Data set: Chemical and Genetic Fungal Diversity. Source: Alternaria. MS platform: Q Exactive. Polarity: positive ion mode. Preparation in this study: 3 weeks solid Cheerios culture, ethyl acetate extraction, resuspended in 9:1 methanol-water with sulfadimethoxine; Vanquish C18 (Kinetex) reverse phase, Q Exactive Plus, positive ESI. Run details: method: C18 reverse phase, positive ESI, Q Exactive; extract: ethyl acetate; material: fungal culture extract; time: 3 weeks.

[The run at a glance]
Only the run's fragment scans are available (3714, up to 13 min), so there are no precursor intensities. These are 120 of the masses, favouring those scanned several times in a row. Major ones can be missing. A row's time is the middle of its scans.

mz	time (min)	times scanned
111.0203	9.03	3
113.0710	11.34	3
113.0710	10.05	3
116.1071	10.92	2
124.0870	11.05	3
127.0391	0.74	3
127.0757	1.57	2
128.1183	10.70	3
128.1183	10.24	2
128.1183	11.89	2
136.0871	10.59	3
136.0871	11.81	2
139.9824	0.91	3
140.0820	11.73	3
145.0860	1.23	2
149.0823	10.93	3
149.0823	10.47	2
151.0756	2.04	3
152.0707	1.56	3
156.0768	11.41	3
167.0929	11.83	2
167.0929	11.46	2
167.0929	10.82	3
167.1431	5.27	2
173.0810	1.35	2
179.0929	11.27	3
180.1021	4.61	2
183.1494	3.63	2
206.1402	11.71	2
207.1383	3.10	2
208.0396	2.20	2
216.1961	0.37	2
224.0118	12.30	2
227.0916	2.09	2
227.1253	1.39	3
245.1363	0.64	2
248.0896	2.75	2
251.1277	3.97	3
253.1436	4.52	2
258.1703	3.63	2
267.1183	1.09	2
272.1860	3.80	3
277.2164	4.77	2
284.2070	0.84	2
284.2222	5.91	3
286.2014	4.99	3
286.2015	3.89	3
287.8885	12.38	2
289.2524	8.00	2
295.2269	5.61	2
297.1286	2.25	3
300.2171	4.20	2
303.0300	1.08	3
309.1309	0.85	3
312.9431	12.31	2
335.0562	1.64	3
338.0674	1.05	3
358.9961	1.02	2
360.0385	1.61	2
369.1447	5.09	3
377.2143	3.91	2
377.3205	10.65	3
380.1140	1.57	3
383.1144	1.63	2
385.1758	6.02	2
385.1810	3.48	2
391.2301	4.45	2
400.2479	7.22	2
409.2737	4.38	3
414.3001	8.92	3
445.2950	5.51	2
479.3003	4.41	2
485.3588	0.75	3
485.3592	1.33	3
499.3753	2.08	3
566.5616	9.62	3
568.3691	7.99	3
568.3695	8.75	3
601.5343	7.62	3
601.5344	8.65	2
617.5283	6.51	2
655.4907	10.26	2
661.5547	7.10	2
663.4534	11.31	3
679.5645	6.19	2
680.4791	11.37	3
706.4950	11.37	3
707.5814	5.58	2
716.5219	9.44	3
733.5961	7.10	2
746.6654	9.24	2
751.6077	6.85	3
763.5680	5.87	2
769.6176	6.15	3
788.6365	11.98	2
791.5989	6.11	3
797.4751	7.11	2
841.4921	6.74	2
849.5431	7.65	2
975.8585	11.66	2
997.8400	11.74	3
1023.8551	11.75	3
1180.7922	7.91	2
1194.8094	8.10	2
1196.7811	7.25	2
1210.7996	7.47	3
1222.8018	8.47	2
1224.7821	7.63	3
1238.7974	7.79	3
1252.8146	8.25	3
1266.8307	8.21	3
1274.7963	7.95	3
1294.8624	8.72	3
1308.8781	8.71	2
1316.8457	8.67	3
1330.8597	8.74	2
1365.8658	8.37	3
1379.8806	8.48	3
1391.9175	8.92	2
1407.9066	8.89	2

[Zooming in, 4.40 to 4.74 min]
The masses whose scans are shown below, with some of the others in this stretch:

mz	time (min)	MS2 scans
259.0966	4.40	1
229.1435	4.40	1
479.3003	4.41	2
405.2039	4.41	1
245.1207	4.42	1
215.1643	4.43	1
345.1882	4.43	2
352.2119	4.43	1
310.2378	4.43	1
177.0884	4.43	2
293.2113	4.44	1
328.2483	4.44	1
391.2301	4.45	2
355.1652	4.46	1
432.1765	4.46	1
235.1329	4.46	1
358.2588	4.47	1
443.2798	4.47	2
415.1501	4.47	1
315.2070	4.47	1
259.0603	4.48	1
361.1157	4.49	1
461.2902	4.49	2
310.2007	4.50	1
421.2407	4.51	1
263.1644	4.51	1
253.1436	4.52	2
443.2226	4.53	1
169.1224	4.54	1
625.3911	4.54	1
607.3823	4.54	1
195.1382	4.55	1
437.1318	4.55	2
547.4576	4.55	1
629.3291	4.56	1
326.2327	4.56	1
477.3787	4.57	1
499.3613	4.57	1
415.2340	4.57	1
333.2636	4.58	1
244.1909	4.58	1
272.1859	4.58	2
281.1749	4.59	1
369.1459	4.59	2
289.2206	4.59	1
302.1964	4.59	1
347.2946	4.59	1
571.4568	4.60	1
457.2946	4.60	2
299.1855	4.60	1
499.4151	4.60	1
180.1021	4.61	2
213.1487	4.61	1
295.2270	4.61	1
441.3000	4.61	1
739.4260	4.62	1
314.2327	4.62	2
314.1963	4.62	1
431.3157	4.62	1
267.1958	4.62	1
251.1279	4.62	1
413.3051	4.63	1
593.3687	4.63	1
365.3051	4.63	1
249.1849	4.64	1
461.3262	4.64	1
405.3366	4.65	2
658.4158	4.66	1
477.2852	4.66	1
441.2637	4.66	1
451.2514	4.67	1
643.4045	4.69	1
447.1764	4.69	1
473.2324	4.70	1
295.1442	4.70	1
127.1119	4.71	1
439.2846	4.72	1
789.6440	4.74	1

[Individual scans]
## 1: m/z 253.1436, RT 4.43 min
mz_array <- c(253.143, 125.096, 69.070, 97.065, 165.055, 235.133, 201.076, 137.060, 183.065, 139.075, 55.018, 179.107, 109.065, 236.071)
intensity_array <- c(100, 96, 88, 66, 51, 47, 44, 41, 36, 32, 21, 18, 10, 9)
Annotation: Composition C14H21O4+; not identified further. Estimated probability 0.99.
Assigned peaks:
- 55.018 C3H3O+
- 69.070 C5H9+
- 97.065 C6H9O+
- 109.065 C7H9O+
- 125.096 C8H13O+
- 137.060 C8H9O2+
- 139.075 C8H11O2+
- 165.055 C9H9O3+
- 179.107 C11H15O2+
- 183.065 C9H11O4+
- 235.133 C14H19O3+
- 253.143 C14H21O4+ precursor

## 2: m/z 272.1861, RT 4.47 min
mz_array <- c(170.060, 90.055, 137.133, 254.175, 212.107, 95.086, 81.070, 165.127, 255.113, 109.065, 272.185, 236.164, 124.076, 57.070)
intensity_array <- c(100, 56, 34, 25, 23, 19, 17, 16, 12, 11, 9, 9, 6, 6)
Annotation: Best ion formula, uncertain: C14H26NO4+. A better scan would help confirm this. Estimated probability 0.81.
Assigned peaks:
- 57.070 C4H9+
- 81.070 C6H9+
- 90.055 C3H8NO2+
- 95.086 C7H11+
- 109.065 C7H9O+
- 124.076 C7H10NO+
- 137.133 C10H17+
- 165.127 C11H17O+
- 236.164 C14H22NO2+
- 254.175 C14H24NO3+
- 272.185 C14H26NO4+ precursor

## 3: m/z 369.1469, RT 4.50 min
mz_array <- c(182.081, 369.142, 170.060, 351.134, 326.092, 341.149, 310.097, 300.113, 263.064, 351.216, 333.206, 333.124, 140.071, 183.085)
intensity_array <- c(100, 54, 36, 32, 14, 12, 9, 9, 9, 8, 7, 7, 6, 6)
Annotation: Small ions: 140.071 C7H10NO2+. No formula scored well. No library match.

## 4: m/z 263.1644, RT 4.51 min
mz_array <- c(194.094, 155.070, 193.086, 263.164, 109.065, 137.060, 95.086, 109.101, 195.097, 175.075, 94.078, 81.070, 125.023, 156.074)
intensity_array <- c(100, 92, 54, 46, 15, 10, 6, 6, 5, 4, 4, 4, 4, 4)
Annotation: Composition C16H23O3+; not identified further. Estimated probability 0.99.
Assigned peaks:
- 95.086 C7H11+
- 109.065 C7H9O+
- 109.101 C8H13+
- 137.060 C8H9O2+
- 155.070 C8H11O3+
- 193.086 C11H13O3+
- 194.094 C11H14O3+•
- 263.164 C16H23O3+ precursor

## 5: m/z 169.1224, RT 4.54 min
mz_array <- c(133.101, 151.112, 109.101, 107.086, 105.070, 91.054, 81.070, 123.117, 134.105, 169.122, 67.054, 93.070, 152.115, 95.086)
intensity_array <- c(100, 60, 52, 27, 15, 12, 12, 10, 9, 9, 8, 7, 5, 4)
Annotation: Composition C10H17O2+; not identified further. Estimated probability 1.00.
Assigned peaks:
- 67.054 C5H7+
- 81.070 C6H9+
- 91.054 C7H7+
- 93.070 C7H9+
- 105.070 C8H9+
- 107.086 C8H11+
- 109.101 C8H13+
- 151.112 C10H15O+
- 169.122 C10H17O2+ precursor

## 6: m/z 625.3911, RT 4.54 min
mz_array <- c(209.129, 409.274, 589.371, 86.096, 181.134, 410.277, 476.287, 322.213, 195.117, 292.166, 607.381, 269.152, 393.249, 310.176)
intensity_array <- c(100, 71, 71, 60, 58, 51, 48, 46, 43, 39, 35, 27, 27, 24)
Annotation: C30H53N6O8+; most likely C30H52N6O8 as [M+H]+. No structure assigned. Estimated probability 0.72.
Assigned peaks:
- 86.096 C5H12N+
- 181.134 C10H17N2O+
- 195.117 C15H15+
- 209.129 C11H17N2O2+
- 269.152 C16H19N3O+•
- 292.166 C15H22N3O3+
- 310.176 C15H24N3O4+
- 322.213 C17H28N3O3+
- 410.277 C20H36N5O4+
- 476.287 C24H38N5O5+
- 589.371 C30H49N6O6+
- 607.381 C30H51N6O7+

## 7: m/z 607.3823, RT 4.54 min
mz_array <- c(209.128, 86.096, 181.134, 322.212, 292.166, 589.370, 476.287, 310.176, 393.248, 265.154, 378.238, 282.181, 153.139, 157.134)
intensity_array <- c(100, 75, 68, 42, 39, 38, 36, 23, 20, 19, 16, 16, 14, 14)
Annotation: Elutes with scan 6, and the two masses fit one molecule, C30H52N6O8, as [M+H]+ there and [M+H-H2O]+ here. That would make the ion C30H51N6O7+.
Assigned peaks:
- 86.096 C5H12N+
- 153.139 C9H17N2+
- 157.134 C8H17N2O+
- 181.134 C10H17N2O+
- 209.128 C11H17N2O2+
- 265.154 C14H21N2O3+
- 282.181 C14H24N3O3+
- 292.166 C15H22N3O3+
- 310.176 C15H24N3O4+
- 322.212 C17H28N3O3+
- 378.238 C20H32N3O4+
- 476.287 C24H38N5O5+
- 589.370 C30H49N6O6+
Structure candidates for C30H50N6O7 [M+H]+, most likely first:
- 16% fusahexin, CC(C)CC1NC(=O)C(C)NC(=O)C(CC(C)C)NC(=O)C(CC(C)C)NC(=O)C2CCC3OC(C)C(NC1=O)C(=O)N32
- 84% other

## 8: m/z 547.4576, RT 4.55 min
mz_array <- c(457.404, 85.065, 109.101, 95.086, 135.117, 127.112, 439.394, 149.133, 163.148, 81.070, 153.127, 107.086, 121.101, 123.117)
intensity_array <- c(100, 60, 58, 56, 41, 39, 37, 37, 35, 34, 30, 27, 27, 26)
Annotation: Formula candidates: C31H63O7+, score 0.77; C32H59N4O3+, score 0.23. Top candidate: [M+H]+ of C31H62O7. Assuming C31H63O7+: assigned ions: 457.404 C31H53O2+, 163.148 C12H19+, 153.127 C10H17O+, 149.133 C11H17+, 127.112 C8H15O+, 109.101 C8H13+, 107.086 C8H11+, 95.086 C7H11+, 85.065 C5H9O+, 81.070 C6H9+. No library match.

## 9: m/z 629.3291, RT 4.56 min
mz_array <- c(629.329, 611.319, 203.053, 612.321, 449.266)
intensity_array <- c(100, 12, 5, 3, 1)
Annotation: Composition C33H50NaO10+; not identified further. Estimated probability 0.94.
Assigned peaks:
- 203.053 C6H12NaO6+
- 449.266 C27H38NaO4+
- 611.319 C33H48NaO9+
- 629.329 C33H50NaO10+ precursor

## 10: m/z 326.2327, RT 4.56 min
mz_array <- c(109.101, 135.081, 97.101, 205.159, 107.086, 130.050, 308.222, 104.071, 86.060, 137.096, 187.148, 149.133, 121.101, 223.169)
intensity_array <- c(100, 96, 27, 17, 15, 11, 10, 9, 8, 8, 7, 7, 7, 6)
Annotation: C18H32NO4+; most likely C18H31NO4 as [M+H]+. No structure assigned. Estimated probability 0.94.
Assigned peaks:
- 86.060 C4H8NO+
- 97.101 C7H13+
- 104.071 C4H10NO2+
- 107.086 C8H11+
- 109.101 C8H13+
- 130.050 C5H8NO3+
- 135.081 C9H11O+
- 137.096 C9H13O+
- 149.133 C11H17+
- 205.159 C14H21O+
- 223.169 C14H23O2+
- 308.222 C18H30NO3+

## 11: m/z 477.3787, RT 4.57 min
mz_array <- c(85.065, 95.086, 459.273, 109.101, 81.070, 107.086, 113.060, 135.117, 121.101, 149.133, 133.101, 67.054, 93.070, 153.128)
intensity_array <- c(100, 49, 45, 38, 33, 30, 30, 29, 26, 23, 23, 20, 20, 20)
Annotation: Small ions: 153.128 C10H17O+, 149.133 C11H17+, 113.060 C6H9O2+, 109.101 C8H13+, 107.086 C8H11+, 95.086 C7H11+, 93.070 C7H9+, 85.065 C5H9O+, 81.070 C6H9+, 67.054 C5H7+. No formula scored well. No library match.

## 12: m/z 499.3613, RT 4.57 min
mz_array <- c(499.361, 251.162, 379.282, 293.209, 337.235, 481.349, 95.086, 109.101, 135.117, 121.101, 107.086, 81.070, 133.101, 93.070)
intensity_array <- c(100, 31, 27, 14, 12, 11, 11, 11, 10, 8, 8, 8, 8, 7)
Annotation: Formula candidates: C26H52NaO7+, score 0.60. Top candidate: [M+Na]+ of C26H52O7. Assuming C26H52NaO7+: assigned product ions: 481.349 C26H50NaO6+, 379.282 C21H40NaO4+, 337.235 C18H34NaO4+, 293.209 C16H30NaO3+, 251.162 C13H24NaO3+, 109.101 C8H13+, 107.086 C8H11+, 95.086 C7H11+, 93.070 C7H9+, 81.070 C6H9+. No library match.

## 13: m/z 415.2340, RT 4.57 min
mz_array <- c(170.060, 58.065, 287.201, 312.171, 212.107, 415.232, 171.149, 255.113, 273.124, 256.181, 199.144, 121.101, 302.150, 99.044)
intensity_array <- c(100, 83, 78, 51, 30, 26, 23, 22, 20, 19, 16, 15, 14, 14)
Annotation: Tentoxin, CC(C)CC1NC(=O)C(C)N(C)C(=O)CNC(=O)C(=Cc2ccccc2)N(C)C1=O or a close isomer (C22H30N4O4, [M+H]+). Estimated probability 0.91. Class: Carboxylic acids and derivatives.
Assigned peaks:
- 58.065 C3H8N+
- 99.044 C5H7O2+
- 170.060 C11H8NO+
- 171.149 C9H19N2O+
- 199.144 C10H19N2O2+
- 212.107 C14H14NO+
- 255.113 C15H15N2O2+
- 256.181 C16H22N3+
- 273.124 C15H17N2O3+
- 287.201 C19H27O2+
- 302.150 C16H20N3O3+
- 312.171 C18H22N3O2+
- 415.232 C22H31N4O4+ precursor
Structure candidates for C22H30N4O4 [M+H]+, most likely first:
- 31% Tentoxin, CC(C)CC1NC(=O)C(C)N(C)C(=O)CNC(=O)C(=Cc2ccccc2)N(C)C1=O
- 4% CC(C)CC1NC(=O)C(=Cc2ccccc2)N(C)C(=O)CNC(=O)C(C)N(C)C1=O
- 65% other

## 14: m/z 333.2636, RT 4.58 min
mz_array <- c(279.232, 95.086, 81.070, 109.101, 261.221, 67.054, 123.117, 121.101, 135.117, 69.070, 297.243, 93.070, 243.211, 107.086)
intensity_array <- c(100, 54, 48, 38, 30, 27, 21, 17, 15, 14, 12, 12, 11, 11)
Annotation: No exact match. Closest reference: 13,14-dihydro Prostaglandin F1-alpha, CCCCCC(O)CCC1C(O)CC(O)C1CCCCCCC(=O)O ([M+H]+ 359.2792), shifted by -26.0157 (-C2H2). Ion C18H37O5+, neutral C18H36O5. Suggests C2H2 fewer. Treat the relationship as a lead only.
Assigned peaks:
- 67.054 C5H7+
- 69.070 C5H9+
- 81.070 C6H9+
- 93.070 C7H9+
- 95.086 C7H11+
- 107.086 C8H11+
- 109.101 C8H13+
- 243.211 C18H27+
- 261.221 C18H29O+
- 279.232 C18H31O2+
- 297.243 C18H33O3+

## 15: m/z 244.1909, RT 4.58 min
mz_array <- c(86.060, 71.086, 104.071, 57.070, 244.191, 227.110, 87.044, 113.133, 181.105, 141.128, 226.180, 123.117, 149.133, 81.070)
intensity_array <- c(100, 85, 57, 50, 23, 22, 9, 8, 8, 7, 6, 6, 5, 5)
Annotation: C13H26NO3+; most likely C13H25NO3 as [M+H]+. No structure assigned. Estimated probability 0.93. Class: Carboxylic acids and derivatives.
Assigned peaks:
- 57.070 C4H9+
- 71.086 C5H11+
- 81.070 C6H9+
- 86.060 C4H8NO+
- 87.044 C4H7O2+
- 104.071 C4H10NO2+
- 113.133 C8H17+
- 141.128 C9H17O+
- 149.133 C11H17+
- 226.180 C13H24NO2+
- 244.191 C13H26NO3+ precursor
Structure candidates for C13H25NO3 [M+H]+, most likely first:
- 13% C9:0 GABA, CCCCCCCCC(=O)NCCCC(=O)O (in silico)
- 87% other

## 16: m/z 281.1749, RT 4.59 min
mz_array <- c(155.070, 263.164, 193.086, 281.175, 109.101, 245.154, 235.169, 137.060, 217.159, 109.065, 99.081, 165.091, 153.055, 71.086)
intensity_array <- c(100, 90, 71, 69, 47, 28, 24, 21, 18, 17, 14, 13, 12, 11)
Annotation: Composition C16H25O4+; not identified further. Estimated probability 1.00.
Assigned peaks:
- 71.086 C5H11+
- 99.081 C6H11O+
- 109.065 C7H9O+
- 109.101 C8H13+
- 137.060 C8H9O2+
- 153.055 C8H9O3+
- 155.070 C8H11O3+
- 165.091 C10H13O2+
- 193.086 C11H13O3+
- 217.159 C15H21O+
- 235.169 C15H23O2+
- 245.154 C16H21O2+
- 263.164 C16H23O3+
- 281.175 C16H25O4+ precursor

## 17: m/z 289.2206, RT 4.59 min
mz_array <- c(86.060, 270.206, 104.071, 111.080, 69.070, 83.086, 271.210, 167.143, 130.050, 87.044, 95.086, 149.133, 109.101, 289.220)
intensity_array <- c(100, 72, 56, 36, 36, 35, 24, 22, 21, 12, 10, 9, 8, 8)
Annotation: Small ions: 87.044 C4H7O2+, 86.060 C4H8NO+, 83.086 C6H11+, 69.070 C5H9+. No formula scored well. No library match.

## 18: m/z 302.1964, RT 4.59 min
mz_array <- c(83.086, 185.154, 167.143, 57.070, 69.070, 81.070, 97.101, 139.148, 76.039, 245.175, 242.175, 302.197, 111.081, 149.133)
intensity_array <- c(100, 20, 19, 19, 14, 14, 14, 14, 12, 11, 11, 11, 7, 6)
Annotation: C15H28NO5+; most likely C15H27NO5 as [M+H]+. No structure assigned. Estimated probability 0.99. Class: Carboxylic acids and derivatives.
Assigned peaks:
- 57.070 C4H9+
- 69.070 C5H9+
- 76.039 C2H6NO2+
- 81.070 C6H9+
- 83.086 C6H11+
- 97.101 C7H13+
- 111.081 C7H11O+
- 139.148 C10H19+
- 149.133 C11H17+
- 167.143 C11H19O+
- 185.154 C11H21O2+
- 242.175 C13H24NO3+
- 245.175 C13H25O4+
- 302.197 C15H28NO5+ precursor

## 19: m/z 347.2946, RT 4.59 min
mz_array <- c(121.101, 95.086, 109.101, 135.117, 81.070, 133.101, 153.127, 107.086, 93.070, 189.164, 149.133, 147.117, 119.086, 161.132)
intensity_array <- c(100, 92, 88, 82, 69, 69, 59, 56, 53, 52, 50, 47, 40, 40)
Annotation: Composition C23H39O2+; not identified further. Estimated probability 0.99.
Assigned peaks:
- 81.070 C6H9+
- 93.070 C7H9+
- 95.086 C7H11+
- 107.086 C8H11+
- 109.101 C8H13+
- 119.086 C9H11+
- 149.133 C11H17+
- 153.127 C10H17O+
- 161.132 C12H17+
- 189.164 C14H21+

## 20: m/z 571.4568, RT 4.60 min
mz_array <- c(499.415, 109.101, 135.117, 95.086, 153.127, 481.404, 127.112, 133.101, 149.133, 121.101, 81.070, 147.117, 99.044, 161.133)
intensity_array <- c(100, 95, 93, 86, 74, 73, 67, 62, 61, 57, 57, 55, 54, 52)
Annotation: Formula candidates: C33H63O7+, score 0.87. Top candidate: [M+H]+ of C33H62O7. Assuming C33H63O7+: fragment formulas: 499.415 C33H55O3+, 481.404 C33H53O2+, 161.133 C12H17+, 153.127 C10H17O+, 149.133 C11H17+, 127.112 C8H15O+, 109.101 C8H13+, 99.044 C5H7O2+, 95.086 C7H11+, 81.070 C6H9+. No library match.

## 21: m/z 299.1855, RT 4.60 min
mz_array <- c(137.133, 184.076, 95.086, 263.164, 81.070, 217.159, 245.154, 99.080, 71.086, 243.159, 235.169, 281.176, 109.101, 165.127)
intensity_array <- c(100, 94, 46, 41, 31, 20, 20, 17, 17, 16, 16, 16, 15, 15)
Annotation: Losses from the precursor: 2 H2O to 263.164, 3 H2O to 245.154, CH2O2 + H2O to 235.169, C6H10O5 to 137.133. Small ions: 165.127 C11H17O+, 137.133 C10H17+, 109.101 C8H13+, 99.080 C6H11O+, 95.086 C7H11+, 81.070 C6H9+, 71.086 C5H11+. No formula scored well. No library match.

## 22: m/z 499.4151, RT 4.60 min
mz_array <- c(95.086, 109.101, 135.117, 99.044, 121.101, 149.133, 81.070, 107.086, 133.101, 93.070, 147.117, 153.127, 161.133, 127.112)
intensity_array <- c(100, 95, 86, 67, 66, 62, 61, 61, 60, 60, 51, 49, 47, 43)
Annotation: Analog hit: Protopanaxadiol | CC(C)=CCCC(C)(O)C1CCC2(C)C1C(O)CC1C3(C)CCC(O)C(C)(C)C3CCC12C | [M+H-H2O]+ | delta +56.0262 | +C3H4O. That gives C33H55O3+. The link is tentative.
Assigned peaks:
- 81.070 C6H9+
- 93.070 C7H9+
- 95.086 C7H11+
- 107.086 C8H11+
- 109.101 C8H13+
- 127.112 C8H15O+
- 149.133 C11H17+
- 153.127 C10H17O+
- 161.133 C12H17+

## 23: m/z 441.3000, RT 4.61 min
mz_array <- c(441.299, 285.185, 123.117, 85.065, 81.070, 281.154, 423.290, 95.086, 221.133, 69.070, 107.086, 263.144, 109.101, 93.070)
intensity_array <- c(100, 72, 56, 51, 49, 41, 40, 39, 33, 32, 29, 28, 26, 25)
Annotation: Best ion formula, uncertain: C28H41O4+. Estimated probability 0.90.
Assigned peaks:
- 69.070 C5H9+
- 81.070 C6H9+
- 85.065 C5H9O+
- 93.070 C7H9+
- 95.086 C7H11+
- 107.086 C8H11+
- 109.101 C8H13+
- 221.133 C17H17+
- 281.154 C19H21O2+
- 285.185 C19H25O2+
- 423.290 C28H39O3+
- 441.299 C28H41O4+ precursor

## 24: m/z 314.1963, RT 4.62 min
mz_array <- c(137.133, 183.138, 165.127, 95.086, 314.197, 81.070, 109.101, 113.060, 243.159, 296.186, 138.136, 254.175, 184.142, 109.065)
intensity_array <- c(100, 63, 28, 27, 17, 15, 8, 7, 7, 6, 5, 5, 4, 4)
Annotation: Composition C16H28NO5+; not identified further. Estimated probability 1.00.
Assigned peaks:
- 81.070 C6H9+
- 95.086 C7H11+
- 109.065 C7H9O+
- 109.101 C8H13+
- 113.060 C6H9O2+
- 137.133 C10H17+
- 165.127 C11H17O+
- 183.138 C11H19O2+
- 243.159 C13H23O4+
- 254.175 C14H24NO3+
- 296.186 C16H26NO4+
- 314.197 C16H28NO5+ precursor

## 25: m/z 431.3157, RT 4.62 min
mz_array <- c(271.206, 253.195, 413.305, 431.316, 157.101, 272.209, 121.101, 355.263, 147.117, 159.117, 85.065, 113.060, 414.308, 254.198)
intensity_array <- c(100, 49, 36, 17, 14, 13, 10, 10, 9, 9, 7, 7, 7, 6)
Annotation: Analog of diosgenin (CC1CCC2(OC1)OC1CC3C4CC=C5CC(O)CCC5(C)C4CCC3(C)C1C2C); mass difference +15.9949, +O. Likely C27H42O4, observed as [M+H]+. The scaffold is a hypothesis.
Assigned peaks:
- 157.101 C12H13+
- 159.117 C12H15+
- 253.195 C19H25+
- 271.206 C19H27O+
- 431.316 C27H43O4+ precursor

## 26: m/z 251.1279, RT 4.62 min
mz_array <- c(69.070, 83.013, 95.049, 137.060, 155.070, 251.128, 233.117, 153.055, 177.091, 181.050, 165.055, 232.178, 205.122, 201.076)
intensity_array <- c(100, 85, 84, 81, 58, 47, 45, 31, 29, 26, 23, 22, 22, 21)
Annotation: Composition C14H19O4+; not identified further. Estimated probability 1.00.
Assigned peaks:
- 69.070 C5H9+
- 83.013 C4H3O2+
- 95.049 C6H7O+
- 137.060 C8H9O2+
- 153.055 C8H9O3+
- 155.070 C8H11O3+
- 165.055 C9H9O3+
- 177.091 C11H13O2+
- 181.050 C9H9O4+
- 205.122 C13H17O2+
- 233.117 C14H17O3+
- 251.128 C14H19O4+ precursor

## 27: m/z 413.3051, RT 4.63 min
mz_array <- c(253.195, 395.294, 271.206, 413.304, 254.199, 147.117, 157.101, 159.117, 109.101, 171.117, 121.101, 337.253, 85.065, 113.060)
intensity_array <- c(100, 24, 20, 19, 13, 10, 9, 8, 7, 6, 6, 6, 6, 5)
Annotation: Comes out with scan 25, and the two masses fit one molecule, C27H42O4, as [M+H]+ there and [M+H-H2O]+ here. The ion is then C27H41O3+.
Assigned peaks:
- 109.101 C8H13+
- 157.101 C12H13+
- 159.117 C12H15+
- 171.117 C13H15+
- 253.195 C19H25+
- 271.206 C19H27O+
- 395.294 C27H39O2+
- 413.304 C27H41O3+ precursor

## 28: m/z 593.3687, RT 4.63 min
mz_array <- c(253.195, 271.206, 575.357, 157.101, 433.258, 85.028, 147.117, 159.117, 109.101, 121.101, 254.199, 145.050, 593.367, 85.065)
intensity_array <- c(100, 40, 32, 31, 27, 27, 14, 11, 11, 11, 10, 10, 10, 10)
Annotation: Composition C33H53O9+; not identified further. Estimated probability 1.00.
Assigned peaks:
- 85.028 C4H5O2+
- 85.065 C5H9O+
- 109.101 C8H13+
- 145.050 C6H9O4+
- 157.101 C12H13+
- 159.117 C12H15+
- 253.195 C19H25+
- 271.206 C19H27O+
- 433.258 C25H37O6+
- 575.357 C33H51O8+
- 593.367 C33H53O9+ precursor

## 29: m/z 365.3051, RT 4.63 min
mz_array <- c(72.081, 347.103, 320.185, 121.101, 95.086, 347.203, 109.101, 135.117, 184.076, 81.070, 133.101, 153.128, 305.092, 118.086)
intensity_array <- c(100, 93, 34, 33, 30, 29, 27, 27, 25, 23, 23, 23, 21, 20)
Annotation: C23H41O3+; most likely C23H40O3 as [M+H]+. No structure assigned. Estimated probability 0.83.
Assigned peaks:
- 81.070 C6H9+
- 95.086 C7H11+
- 109.101 C8H13+
- 153.128 C10H17O+

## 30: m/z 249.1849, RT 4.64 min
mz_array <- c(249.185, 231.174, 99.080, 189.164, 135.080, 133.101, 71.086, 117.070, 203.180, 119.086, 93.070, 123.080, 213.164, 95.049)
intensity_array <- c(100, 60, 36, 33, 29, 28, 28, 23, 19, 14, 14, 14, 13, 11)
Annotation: Composition C16H25O2+; not identified further. Estimated probability 1.00.
Assigned peaks:
- 71.086 C5H11+
- 93.070 C7H9+
- 95.049 C6H7O+
- 99.080 C6H11O+
- 117.070 C9H9+
- 119.086 C9H11+
- 123.080 C8H11O+
- 135.080 C9H11O+
- 189.164 C14H21+
- 203.180 C15H23+
- 213.164 C16H21+
- 231.174 C16H23O+
- 249.185 C16H25O2+ precursor

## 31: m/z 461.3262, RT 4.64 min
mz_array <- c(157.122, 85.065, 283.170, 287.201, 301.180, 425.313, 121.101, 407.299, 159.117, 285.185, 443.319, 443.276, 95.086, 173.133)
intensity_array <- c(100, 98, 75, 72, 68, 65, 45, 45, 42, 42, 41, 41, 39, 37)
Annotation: Composition C28H45O5+; not identified further. Estimated probability 0.98.
Assigned peaks:
- 85.065 C5H9O+
- 95.086 C7H11+
- 157.122 C9H17O2+
- 159.117 C12H15+
- 173.133 C13H17+
- 285.185 C19H25O2+
- 287.201 C19H27O2+
- 301.180 C19H25O3+

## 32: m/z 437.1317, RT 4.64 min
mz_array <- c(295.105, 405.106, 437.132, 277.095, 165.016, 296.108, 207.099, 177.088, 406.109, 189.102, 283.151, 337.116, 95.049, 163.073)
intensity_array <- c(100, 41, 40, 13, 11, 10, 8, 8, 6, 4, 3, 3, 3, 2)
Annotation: C21H22N2NaO7+; most likely C21H22N2O7 as [M+Na]+. No structure assigned. Estimated probability 0.90.
Assigned peaks:
- 165.016 C6H6NaO4+
- 177.088 C9H14NaO2+
- 207.099 C10H16NaO3+
- 277.095 C15H14N2NaO2+
- 295.105 C15H16N2NaO3+
- 405.106 C20H18N2NaO6+
- 437.132 C21H22N2NaO7+ precursor

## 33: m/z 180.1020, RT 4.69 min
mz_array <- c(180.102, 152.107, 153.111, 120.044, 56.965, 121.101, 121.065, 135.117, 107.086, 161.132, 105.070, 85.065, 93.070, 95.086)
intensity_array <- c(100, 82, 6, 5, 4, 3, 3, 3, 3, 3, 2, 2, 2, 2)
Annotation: C10H14NO2+; most likely C10H13NO2 as [M+H]+. No structure assigned. Estimated probability 0.93.
Assigned peaks:
- 120.044 C7H6NO+
- 152.107 C9H14NO+
- 180.102 C10H14NO2+ precursor
Structure candidates for C10H13NO2 [M+H]+, most likely first:
- 49% fusaric acid, CCCCc1ccc(C(=O)O)nc1
- 51% other

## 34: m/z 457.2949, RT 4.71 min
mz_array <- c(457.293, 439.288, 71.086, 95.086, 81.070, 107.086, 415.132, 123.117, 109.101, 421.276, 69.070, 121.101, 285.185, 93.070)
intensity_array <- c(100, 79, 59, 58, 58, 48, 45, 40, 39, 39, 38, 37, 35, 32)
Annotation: Best ion formula, uncertain: C28H41O5+. Estimated probability 0.75.
Assigned peaks:
- 69.070 C5H9+
- 71.086 C5H11+
- 81.070 C6H9+
- 93.070 C7H9+
- 95.086 C7H11+
- 107.086 C8H11+
- 109.101 C8H13+
- 285.185 C19H25O2+
- 457.293 C28H41O5+ precursor

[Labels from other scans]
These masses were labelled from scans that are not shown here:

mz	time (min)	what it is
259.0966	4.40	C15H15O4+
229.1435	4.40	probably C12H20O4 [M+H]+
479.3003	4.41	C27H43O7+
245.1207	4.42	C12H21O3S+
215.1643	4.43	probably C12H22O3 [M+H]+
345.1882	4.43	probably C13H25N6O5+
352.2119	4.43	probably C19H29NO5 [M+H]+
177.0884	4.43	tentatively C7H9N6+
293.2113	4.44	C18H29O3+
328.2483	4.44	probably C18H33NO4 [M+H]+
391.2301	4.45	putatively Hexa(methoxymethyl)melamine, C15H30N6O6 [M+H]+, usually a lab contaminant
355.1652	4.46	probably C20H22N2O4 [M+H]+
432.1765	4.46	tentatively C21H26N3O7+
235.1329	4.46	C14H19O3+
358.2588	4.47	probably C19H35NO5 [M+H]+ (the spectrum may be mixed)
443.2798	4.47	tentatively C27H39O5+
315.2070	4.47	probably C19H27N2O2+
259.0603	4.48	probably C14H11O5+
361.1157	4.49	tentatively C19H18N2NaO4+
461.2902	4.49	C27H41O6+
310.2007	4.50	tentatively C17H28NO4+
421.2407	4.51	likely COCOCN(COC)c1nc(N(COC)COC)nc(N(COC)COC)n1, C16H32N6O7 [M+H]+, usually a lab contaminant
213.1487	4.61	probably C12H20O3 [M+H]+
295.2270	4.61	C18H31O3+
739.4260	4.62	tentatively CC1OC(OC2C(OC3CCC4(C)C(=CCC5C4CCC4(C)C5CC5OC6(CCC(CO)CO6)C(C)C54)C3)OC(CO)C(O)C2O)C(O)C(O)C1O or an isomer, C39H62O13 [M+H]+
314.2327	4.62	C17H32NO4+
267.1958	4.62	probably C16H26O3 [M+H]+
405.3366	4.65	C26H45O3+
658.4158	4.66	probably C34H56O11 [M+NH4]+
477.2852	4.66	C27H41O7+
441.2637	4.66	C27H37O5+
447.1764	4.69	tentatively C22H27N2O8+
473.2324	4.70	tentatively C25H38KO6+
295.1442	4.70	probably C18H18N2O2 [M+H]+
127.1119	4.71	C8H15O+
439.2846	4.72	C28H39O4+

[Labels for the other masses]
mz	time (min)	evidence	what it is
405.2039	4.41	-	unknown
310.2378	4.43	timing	probably [M+H-H2O]+ of the molecule that gives 328.2483 (C18H33NO4)
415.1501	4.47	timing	probably [M+H]+ of the molecule that gives 437.1318 (C21H22N2O7)
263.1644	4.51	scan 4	C16H23O3+
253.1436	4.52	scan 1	C14H21O4+
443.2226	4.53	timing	probably [M+Na]+ of the molecule that gives 421.2407 (likely COCOCN(COC)c1nc(N(COC)COC)nc(N(COC)COC)n1), usually a lab contaminant
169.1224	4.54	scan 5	C10H17O2+
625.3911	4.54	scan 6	probably C30H52N6O8 [M+H]+
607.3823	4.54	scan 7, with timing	probably [M+H-H2O]+ of the molecule that gives 625.3911 (C30H52N6O8)
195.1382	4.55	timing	probably [M+H-H2O]+ of the molecule that gives 213.1487 (C12H20O3)
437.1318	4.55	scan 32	probably C21H22N2O7 [M+Na]+
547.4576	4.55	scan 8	unknown
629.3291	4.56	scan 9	C33H50NaO10+
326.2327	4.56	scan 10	probably C18H31NO4 [M+H]+
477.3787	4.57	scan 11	unknown
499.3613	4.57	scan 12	unknown
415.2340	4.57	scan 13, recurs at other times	Tentoxin or an isomer, C22H30N4O4 [M+H]+ (perhaps background, or a peak's tail)
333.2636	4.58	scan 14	probably C18H36O5 [M+H]+
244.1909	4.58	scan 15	probably C13H25NO3 [M+H]+
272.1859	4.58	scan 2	tentatively C14H26NO4+
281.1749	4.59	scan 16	C16H25O4+
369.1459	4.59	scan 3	unknown
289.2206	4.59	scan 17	unknown
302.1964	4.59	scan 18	probably C15H27NO5 [M+H]+
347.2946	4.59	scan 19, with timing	probably [M+H-H2O]+ of the molecule that gives 365.3051 (C23H40O3)
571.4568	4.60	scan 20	unknown
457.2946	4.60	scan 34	tentatively C28H41O5+
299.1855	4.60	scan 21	unknown
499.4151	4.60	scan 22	C33H55O3+
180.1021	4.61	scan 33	probably C10H13NO2 [M+H]+
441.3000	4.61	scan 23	tentatively C28H41O4+
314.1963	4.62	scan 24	C16H28NO5+
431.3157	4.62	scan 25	probably C27H42O4 [M+H]+
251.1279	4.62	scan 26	C14H19O4+
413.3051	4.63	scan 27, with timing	probably [M+H-H2O]+ of the molecule that gives 431.3157 (C27H42O4)
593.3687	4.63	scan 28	C33H53O9+
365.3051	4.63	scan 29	probably C23H40O3 [M+H]+
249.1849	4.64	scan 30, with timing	probably [M+H-H2O]+ of the molecule that gives 267.1958 (C16H26O3)
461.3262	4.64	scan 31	C28H45O5+
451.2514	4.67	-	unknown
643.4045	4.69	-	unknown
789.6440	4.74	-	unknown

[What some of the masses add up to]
- At 4.44 min, 2 masses probably come from one molecule, C18H33NO4: 328.2483 [M+H]+ and 310.2378 [M+H-H2O]+.
- At 4.51 min, 2 masses probably come from one molecule, likely COCOCN(COC)c1nc(N(COC)COC)nc(N(COC)COC)n1 (C16H32N6O7), usually a lab contaminant: 421.2407 [M+H]+ and 443.2226 [M+Na]+.
- At 4.54 min, 2 masses probably come from one molecule, C30H52N6O8: 625.3911 [M+H]+ and 607.3823 [M+H-H2O]+.
- At 4.55 min, 2 masses probably come from one molecule, C21H22N2O7: 437.1318 [M+Na]+ and 415.1501 [M+H]+.
- At 4.61 min, 2 masses probably come from one molecule, C12H20O3: 213.1487 [M+H]+ and 195.1382 [M+H-H2O]+.
- At 4.62 min, 2 masses probably come from one molecule, C27H42O4: 431.3157 [M+H]+ and 413.3051 [M+H-H2O]+.
- At 4.62 min, 2 masses probably come from one molecule, C16H26O3: 267.1958 [M+H]+ and 249.1849 [M+H-H2O]+.
- At 4.63 min, 2 masses probably come from one molecule, C23H40O3: 365.3051 [M+H]+ and 347.2946 [M+H-H2O]+.